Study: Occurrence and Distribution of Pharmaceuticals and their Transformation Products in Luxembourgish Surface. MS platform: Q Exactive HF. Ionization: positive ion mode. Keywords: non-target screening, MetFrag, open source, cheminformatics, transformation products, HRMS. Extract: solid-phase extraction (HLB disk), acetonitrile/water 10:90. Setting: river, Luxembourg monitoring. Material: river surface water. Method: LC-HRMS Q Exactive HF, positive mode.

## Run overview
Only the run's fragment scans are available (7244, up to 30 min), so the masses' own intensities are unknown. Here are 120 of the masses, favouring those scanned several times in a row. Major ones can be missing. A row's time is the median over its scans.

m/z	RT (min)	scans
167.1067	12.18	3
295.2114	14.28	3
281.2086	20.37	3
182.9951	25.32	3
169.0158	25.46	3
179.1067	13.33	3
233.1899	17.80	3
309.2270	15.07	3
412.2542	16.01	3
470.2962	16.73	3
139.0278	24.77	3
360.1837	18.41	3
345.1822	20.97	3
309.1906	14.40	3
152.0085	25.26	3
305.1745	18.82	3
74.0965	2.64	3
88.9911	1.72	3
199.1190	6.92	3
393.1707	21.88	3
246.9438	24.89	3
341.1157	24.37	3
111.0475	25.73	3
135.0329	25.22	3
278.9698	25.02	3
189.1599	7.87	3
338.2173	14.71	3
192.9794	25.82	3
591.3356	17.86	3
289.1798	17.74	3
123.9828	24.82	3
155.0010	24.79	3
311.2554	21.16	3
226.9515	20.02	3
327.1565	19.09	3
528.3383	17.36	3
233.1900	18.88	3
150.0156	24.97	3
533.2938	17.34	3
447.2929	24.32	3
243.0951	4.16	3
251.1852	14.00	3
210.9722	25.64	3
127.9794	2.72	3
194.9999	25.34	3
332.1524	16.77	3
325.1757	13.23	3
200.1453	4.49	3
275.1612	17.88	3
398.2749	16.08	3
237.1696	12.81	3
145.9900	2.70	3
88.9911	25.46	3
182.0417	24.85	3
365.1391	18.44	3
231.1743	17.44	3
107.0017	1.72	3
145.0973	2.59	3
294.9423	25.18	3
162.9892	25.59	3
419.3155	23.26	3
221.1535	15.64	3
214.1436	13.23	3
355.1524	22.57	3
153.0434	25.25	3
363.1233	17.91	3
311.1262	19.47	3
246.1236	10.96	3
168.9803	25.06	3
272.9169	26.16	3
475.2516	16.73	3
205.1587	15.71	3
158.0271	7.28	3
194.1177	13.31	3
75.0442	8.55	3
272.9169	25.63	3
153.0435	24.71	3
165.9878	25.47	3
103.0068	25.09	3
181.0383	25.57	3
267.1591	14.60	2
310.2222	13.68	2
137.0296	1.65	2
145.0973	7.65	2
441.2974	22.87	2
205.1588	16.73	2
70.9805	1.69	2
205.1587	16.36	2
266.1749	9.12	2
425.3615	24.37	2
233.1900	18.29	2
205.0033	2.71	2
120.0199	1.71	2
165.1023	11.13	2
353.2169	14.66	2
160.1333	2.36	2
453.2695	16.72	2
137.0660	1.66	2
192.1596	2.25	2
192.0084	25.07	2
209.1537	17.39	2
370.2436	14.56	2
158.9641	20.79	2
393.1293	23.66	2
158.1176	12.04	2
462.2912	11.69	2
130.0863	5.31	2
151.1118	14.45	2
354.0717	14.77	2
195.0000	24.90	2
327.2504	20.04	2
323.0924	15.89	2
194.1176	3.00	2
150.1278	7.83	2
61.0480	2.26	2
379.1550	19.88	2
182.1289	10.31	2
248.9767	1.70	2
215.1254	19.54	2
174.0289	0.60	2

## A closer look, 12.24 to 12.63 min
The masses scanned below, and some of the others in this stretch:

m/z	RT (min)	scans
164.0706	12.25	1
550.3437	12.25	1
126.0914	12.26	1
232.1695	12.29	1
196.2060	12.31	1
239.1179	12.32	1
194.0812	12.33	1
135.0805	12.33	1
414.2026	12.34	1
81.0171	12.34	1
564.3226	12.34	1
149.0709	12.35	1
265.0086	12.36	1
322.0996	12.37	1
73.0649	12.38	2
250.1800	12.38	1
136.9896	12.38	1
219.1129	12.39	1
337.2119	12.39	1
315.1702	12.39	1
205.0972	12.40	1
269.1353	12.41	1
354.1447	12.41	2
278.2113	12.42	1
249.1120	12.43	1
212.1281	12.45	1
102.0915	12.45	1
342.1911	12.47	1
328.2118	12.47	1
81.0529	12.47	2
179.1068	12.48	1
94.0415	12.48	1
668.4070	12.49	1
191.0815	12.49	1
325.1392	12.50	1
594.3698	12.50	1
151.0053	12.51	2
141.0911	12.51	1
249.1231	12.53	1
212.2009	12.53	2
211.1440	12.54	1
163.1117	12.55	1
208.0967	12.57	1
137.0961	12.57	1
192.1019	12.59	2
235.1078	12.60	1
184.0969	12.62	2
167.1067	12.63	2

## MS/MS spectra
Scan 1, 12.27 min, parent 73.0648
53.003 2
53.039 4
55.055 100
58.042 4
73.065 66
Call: C4H9O+; most likely C4H8O as [M+H]+. No structure assigned. Confidence 0.95.
Structure candidates for C4H8O [M+H]+, most likely first:
- 0.47 Butanone, CCC(C)=O
- 0.11 2-methylpropanal, CC(C)C=O
- 0.42 none of these
Peak assignments:
- 73.065: precursor
- 55.055: C4H7+ (H2O lost)

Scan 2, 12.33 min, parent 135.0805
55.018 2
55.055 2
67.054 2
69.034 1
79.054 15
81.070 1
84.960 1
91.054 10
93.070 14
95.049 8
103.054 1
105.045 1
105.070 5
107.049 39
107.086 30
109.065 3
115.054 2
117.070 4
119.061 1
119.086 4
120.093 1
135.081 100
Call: Ion formula C9H11O+; adduct and structure open. Confidence 1.00.
Peak assignments:
- 135.081: precursor
- 117.070: C9H9+ (H2O lost)
- 109.065: C7H9O+ (C2H2 lost)
- 107.086: C8H11+ (CO lost)
- 107.049: C7H7O+ (C2H4 lost)
- 105.070: C8H9+ (CH2O lost)
- 95.049: C6H7O+ (C3H4 lost)
- 93.070: C7H9+ (C2H2O lost)
- 91.054: C7H7+ (C2H4O lost)
- 79.054: C6H7+ (C3H4O lost)
- 67.054: C5H7+ (C4H4O lost)
- 55.055: C4H7+ (C5H4O lost)
- 55.018: C3H3O+ (C6H8 lost)

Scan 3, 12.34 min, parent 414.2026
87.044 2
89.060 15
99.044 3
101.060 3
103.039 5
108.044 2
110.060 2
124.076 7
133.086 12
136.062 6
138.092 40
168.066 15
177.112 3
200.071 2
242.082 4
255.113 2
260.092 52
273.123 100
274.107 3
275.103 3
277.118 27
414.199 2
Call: Ranked ion formulas (unconfirmed): C22H28N3O5+ 0.76. The first would be C22H27N3O5 as [M+H]+. If C22H28N3O5+: peaks explained: 277.118 C14H17N2O4+, 273.123 C15H17N2O3+, 260.092 C14H14NO4+, 242.082 C14H12NO3+, 168.066 C8H10NO3+, 138.092 C8H12NO+, 124.076 C7H10NO+, 103.039 C4H7O3+.

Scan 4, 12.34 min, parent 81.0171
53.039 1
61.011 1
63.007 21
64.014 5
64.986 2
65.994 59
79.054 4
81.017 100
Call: Neutral losses: H2O to 63.007.

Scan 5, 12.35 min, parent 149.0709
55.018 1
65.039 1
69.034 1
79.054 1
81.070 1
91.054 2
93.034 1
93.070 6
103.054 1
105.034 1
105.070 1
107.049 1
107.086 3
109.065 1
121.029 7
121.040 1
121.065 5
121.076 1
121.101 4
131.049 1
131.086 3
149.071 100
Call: Ion formula C8H9N2O+; adduct and structure open.

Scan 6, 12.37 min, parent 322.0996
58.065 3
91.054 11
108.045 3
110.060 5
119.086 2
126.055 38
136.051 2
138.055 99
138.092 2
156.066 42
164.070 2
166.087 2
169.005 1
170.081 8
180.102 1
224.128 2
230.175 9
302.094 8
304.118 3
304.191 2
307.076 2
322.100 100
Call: C15H14F2N3O3+; most likely C15H13F2N3O3 as [M+H]+. No structure assigned. Confidence 0.88.
Peak assignments:
- 322.100: precursor
- 302.094: C15H13FN3O3+ (HF lost)
- 170.081: C8H12NO3+
- 156.066: C7H10NO3+
- 138.055: C7H8NO2+
- 126.055: C6H8NO2+
- 110.060: C6H8NO+
- 91.054: C7H7+

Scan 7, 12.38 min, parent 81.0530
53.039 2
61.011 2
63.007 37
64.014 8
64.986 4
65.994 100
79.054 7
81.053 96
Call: Ion formula probably C5H6N+. What was isolated is the M+1 isotope of that ion.

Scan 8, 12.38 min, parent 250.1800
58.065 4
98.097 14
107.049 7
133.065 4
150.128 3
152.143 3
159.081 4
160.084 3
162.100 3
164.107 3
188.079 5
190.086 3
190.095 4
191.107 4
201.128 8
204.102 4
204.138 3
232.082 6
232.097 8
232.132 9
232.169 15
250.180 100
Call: C15H24NO2+; most likely C15H23NO2 as [M+H]+. No structure assigned. Confidence 0.78.
Peak assignments:
- 250.180: precursor
- 204.138: C13H18NO+ (C2H6O lost)
- 201.128: C14H17O+
- 191.107: C12H15O2+ (C3H9N lost)
- 164.107: C10H14NO+ (C5H10O lost)
- 152.143: C10H18N+ (C5H6O2 lost)
- 150.128: C10H16N+
- 133.065: C9H9O+
- 107.049: C7H7O+
- 98.097: C6H12N+
- 58.065: C3H8N+

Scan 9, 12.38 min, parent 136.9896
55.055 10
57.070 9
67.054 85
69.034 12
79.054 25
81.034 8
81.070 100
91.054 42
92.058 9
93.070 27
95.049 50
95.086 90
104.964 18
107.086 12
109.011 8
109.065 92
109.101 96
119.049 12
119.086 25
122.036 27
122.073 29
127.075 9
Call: Reads as iron adduct ion (FeC2H9O3+). A better scan would help confirm this. Confidence 0.95.

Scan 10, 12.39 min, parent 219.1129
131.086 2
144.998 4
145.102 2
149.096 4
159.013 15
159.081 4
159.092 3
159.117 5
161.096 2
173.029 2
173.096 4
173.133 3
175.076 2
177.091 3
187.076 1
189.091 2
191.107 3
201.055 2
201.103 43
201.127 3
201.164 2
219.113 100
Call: C12H15N2O2+; most likely C12H14N2O2 as [M+H]+. No structure assigned. Confidence 0.85. Class: Benzimidazoles.
Structure candidates for C12H14N2O2 [M+H]+, most likely first:
- 0.16 3-(5,6-dimethyl-1H-benzimidazol-2-yl)propanoic acid, Cc1cc2nc(CCC(=O)O)[nH]c2cc1C
- 0.03 4-(1-methylbenzimidazol-2-yl)butanoic acid, Cn1c(CCCC(=O)O)nc2ccccc21
- 0.81 none of these
Peak assignments:
- 219.113: precursor
- 201.103: C12H13N2O+ (H2O lost)
- 177.091: C11H13O2+ (CH2N2 lost)
- 175.076: C11H11O2+ (CH4N2 lost)
- 161.096: C11H13O+ (CH2N2O lost)
- 159.092: C10H11N2+ (C2H4O2 lost)
- 159.081: C11H11O+ (CH4N2O lost)
- 149.096: C10H13O+ (C2H2N2O lost)
- 145.102: C11H13+ (CH2N2O2 lost)
- 131.086: C10H11+ (C2H4N2O2 lost)

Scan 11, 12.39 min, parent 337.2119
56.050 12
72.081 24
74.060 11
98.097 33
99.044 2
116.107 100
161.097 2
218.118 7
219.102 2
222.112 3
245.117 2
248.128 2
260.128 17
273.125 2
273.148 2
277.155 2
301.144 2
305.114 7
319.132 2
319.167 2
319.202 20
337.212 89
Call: C18H28N2O4, seen as [M+H]+. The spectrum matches Acebutolol, CCCC(=O)Nc1ccc(OCC(O)CNC(C)C)c(C(C)=O)c1 (MSI level 2). Stereochemistry is not determined. (Organic oxygen compounds > Organooxygen compounds).
Peak assignments:
- 337.212: precursor
- 319.202: C18H27N2O3+ (H2O lost)
- 277.155: C15H21N2O3+ (C3H8O lost)
- 260.128: C15H18NO3+
- 248.128: C14H18NO3+ (C4H11NO lost)
- 222.112: C12H16NO3+ (*Oc1ccc(NC(=O)CCC)cc1C(C)=O)
- 218.118: C13H16NO2+
- 116.107: C6H14NO+ (*CC(O)CNC(C)C)
- 98.097: C6H12N+
- 74.060: C3H8NO+
- 72.081: C4H10N+ (*CNC(C)C)
- 56.050: C3H6N+

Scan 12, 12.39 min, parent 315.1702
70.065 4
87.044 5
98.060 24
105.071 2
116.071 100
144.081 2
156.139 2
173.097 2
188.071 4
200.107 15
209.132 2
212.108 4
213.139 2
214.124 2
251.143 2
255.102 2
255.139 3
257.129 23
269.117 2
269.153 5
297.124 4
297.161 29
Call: C18H23N2O3+; most likely C18H22N2O3 as [M+H]+. No structure assigned. Confidence 0.83.
Peak assignments:
- 297.161: C18H21N2O2+ (H2O lost)
- 257.129: C15H17N2O2+ (C3H6O lost)
- 200.107: C13H14NO+
- 116.071: C5H10NO2+
- 98.060: C5H8NO+
- 87.044: C4H7O2+
- 70.065: C4H8N+

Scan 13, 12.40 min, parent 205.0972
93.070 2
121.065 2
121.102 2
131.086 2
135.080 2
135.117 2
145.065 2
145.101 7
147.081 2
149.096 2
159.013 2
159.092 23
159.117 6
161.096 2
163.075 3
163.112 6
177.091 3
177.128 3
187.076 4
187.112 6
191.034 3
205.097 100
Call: C11H13N2O2+; most likely C11H12N2O2 as [M+H]+. No structure assigned.

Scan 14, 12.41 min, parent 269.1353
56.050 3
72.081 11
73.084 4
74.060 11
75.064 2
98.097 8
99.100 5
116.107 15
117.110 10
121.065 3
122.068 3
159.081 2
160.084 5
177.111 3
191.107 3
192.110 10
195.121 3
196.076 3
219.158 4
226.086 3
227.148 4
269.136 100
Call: Small ions: 74.060 C3H8NO+, 72.081 C4H10N+, 56.050 C3H6N+.

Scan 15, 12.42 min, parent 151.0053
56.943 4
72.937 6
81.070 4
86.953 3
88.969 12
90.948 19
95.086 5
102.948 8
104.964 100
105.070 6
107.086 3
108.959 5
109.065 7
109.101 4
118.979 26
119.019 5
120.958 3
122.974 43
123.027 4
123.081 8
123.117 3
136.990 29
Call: Likely inorganic or metal-containing ion. Confidence 0.80.

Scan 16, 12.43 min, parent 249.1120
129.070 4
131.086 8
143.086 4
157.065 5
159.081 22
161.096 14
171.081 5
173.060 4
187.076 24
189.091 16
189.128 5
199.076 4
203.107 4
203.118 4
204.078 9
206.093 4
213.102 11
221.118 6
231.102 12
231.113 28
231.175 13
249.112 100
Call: Ion formula C14H17O4+; adduct and structure open. Confidence 0.99.
Peak assignments:
- 249.112: precursor
- 231.102: C14H15O3+ (H2O lost)
- 221.118: C13H17O3+ (CO lost)
- 204.078: C12H12O3+•
- 203.107: C13H15O2+ (CH2O2 lost)
- 199.076: C13H11O2+
- 189.091: C12H13O2+ (C2H4O2 lost)
- 187.076: C12H11O2+ (C2H6O2 lost)
- 173.060: C11H9O2+ (C3H8O2 lost)
- 171.081: C12H11O+ (C2H6O3 lost)
- 161.096: C11H13O+ (C3H4O3 lost)
- 159.081: C11H11O+ (C3H6O3 lost)
- 157.065: C11H9O+ (C3H8O3 lost)
- 143.086: C11H11+
- 131.086: C10H11+
- 129.070: C10H9+

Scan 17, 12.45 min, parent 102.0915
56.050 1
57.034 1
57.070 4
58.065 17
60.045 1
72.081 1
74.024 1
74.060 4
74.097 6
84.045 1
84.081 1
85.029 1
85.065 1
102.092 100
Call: Ion formula C5H12NO+; adduct and structure open. Confidence 1.00.
Peak assignments:
- 102.092: precursor
- 85.065: C5H9O+ (NH3 lost)
- 84.081: C5H10N+ (H2O lost)
- 74.097: C4H12N+ (CO lost)
- 74.060: C3H8NO+ (C2H4 lost)
- 72.081: C4H10N+ (CH2O lost)
- 58.065: C3H8N+ (C2H4O lost)
- 57.070: C4H9+ (CH3NO lost)
- 57.034: C3H5O+ (C2H7N lost)
- 56.050: C3H6N+ (C2H6O lost)

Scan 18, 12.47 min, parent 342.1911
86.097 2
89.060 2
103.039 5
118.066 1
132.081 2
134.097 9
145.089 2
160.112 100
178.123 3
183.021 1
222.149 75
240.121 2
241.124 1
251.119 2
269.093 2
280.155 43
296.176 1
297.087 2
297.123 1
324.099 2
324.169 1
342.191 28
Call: Ion formula probably C17H28NO6+. Confidence 0.67.
Peak assignments:
- 342.191: precursor
- 280.155: C15H22NO4+ (C2H6O2 lost)
- 222.149: C13H20NO2+
- 160.112: C11H14N+
- 134.097: C9H12N+
- 103.039: C4H7O3+

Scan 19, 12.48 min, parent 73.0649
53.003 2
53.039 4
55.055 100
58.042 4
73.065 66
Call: C4H9O+; most likely C4H8O as [M+H]+. No structure assigned. Confidence 0.95. Class: Organooxygen compounds.
Structure candidates for C4H8O [M+H]+, most likely first:
- 0.47 Butanone, CCC(C)=O
- 0.11 2-methylpropanal, CC(C)C=O
- 0.42 none of these
Peak assignments:
- 73.065: precursor
- 55.055: C4H7+ (H2O lost)

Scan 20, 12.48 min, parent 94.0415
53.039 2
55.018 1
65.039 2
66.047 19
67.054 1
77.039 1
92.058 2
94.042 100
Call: Neutral losses: CO to 66.047. Small ions: 77.039 C6H5+, 65.039 C5H5+, 53.039 C4H5+.

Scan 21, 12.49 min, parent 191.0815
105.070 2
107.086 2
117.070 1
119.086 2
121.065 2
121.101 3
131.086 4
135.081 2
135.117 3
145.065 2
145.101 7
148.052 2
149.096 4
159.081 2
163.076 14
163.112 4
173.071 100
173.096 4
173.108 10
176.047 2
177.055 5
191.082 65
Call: C10H11N2O2+; most likely C10H10N2O2 as [M+H]+. No structure assigned. Confidence 0.89.
Structure candidates for C10H10N2O2 [M+H]+, most likely first:
- 0.12 2-[(1S)-1-hydroxyethyl]-1H-quinazolin-4-one, CC(O)c1nc(O)c2ccccc2n1
- 0.06 O=c1[nH]c2cccc3c2n1CCC3O
- 0.04 2-hydroxy-2,3-dihydro-1H-pyrazolo[1,2-a]indazol-5-one, O=c1c2ccccc2n2n1CC(O)C2
- 0.78 none of these
Peak assignments:
- 191.082: precursor
- 173.071: C10H9N2O+ (H2O lost)

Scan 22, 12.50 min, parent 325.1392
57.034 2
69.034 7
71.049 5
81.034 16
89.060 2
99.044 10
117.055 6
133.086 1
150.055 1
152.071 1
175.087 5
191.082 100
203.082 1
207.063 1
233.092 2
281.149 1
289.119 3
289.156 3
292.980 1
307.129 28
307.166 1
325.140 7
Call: Likely Quinoxalinedione + 2Methyl +, Cc1cc2[nH]c(=O)c(=O)n(CC(O)C(O)C(O)CO)c2cc1C (C15H20N2O6, [M+H]+). Confidence 0.84.
Structure candidates for C15H20N2O6 [M+H]+, most likely first:
- 0.84 Quinoxalinedione + 2Methyl +, Cc1cc2[nH]c(=O)c(=O)n(CC(O)C(O)C(O)CO)c2cc1C
- 0.16 none of these
Peak assignments:
- 325.140: precursor
- 307.129: C15H19N2O5+ (H2O lost)
- 191.082: C10H11N2O2+ (*n1c(=O)c(=O)[nH]c2cc(C)c(C)cc21)
- 175.087: C10H11N2O+
- 117.055: C5H9O3+
- 99.044: C5H7O2+
- 81.034: C5H5O+
- 71.049: C4H7O+
- 69.034: C4H5O+

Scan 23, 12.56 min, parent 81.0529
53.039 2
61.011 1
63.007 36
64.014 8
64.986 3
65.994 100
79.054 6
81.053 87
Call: Ion formula probably C5H6N+. What was isolated is the M+1 isotope of that ion.

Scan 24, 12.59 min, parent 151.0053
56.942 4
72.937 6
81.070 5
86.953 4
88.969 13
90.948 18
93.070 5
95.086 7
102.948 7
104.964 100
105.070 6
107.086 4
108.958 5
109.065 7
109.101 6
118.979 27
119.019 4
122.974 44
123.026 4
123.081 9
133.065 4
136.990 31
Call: Likely inorganic or metal-containing ion. Confidence 0.80.

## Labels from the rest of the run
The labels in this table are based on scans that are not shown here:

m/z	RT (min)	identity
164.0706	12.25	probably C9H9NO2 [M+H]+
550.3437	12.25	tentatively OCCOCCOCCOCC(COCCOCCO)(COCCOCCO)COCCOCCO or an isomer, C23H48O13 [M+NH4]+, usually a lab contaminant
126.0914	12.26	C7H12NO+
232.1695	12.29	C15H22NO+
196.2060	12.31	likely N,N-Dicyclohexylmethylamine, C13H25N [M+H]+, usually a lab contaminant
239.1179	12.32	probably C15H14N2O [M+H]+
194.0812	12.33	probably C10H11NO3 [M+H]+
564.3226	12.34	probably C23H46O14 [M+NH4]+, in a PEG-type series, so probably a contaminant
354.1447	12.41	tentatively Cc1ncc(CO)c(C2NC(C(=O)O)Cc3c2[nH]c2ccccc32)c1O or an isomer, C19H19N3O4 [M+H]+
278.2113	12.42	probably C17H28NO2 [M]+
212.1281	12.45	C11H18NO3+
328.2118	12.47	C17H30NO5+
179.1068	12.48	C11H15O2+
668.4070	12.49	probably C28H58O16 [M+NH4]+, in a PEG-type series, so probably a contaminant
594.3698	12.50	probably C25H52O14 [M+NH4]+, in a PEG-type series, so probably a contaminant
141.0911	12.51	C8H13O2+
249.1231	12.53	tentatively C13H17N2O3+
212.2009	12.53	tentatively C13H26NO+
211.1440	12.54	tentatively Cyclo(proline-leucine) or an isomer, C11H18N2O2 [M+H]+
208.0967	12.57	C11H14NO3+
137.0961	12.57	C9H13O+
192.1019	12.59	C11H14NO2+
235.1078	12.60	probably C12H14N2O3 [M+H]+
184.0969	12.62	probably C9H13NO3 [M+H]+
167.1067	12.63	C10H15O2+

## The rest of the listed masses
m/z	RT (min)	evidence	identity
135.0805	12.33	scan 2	C9H11O+
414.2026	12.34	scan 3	no label
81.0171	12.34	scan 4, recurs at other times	no label (perhaps background, or a peak's tail)
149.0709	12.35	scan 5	probably C8H9N2O+
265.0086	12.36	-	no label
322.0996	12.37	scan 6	probably C15H13F2N3O3 [M+H]+
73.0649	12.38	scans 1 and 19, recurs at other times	probably C4H8O [M+H]+ (perhaps background, or a peak's tail)
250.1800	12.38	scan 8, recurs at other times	probably C15H23NO2 [M+H]+ (perhaps background, or a peak's tail)
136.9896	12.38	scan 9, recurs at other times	probably an iron adduct ion (perhaps background, or a peak's tail)
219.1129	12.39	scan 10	probably C12H14N2O2 [M+H]+
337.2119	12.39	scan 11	putatively Acebutolol, C18H28N2O4 [M+H]+
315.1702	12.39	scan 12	probably C18H22N2O3 [M+H]+
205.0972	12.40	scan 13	probably C11H12N2O2 [M+H]+
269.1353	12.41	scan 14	no label
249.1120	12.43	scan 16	C14H17O4+
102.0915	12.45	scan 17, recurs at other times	C5H12NO+ (perhaps background, or a peak's tail)
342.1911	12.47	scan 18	tentatively C17H28NO6+
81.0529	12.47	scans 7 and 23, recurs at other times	perhaps an isotope peak of C5H6N+ (perhaps background, or a peak's tail)
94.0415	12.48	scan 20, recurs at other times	no label (perhaps background, or a peak's tail)
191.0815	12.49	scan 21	probably C10H10N2O2 [M+H]+
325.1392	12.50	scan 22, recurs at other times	likely Quinoxalinedione + 2Methyl +, C15H20N2O6 [M+H]+ (perhaps background, or a peak's tail)
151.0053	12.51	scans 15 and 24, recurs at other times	probably an inorganic or metal-containing ion (perhaps background, or a peak's tail)
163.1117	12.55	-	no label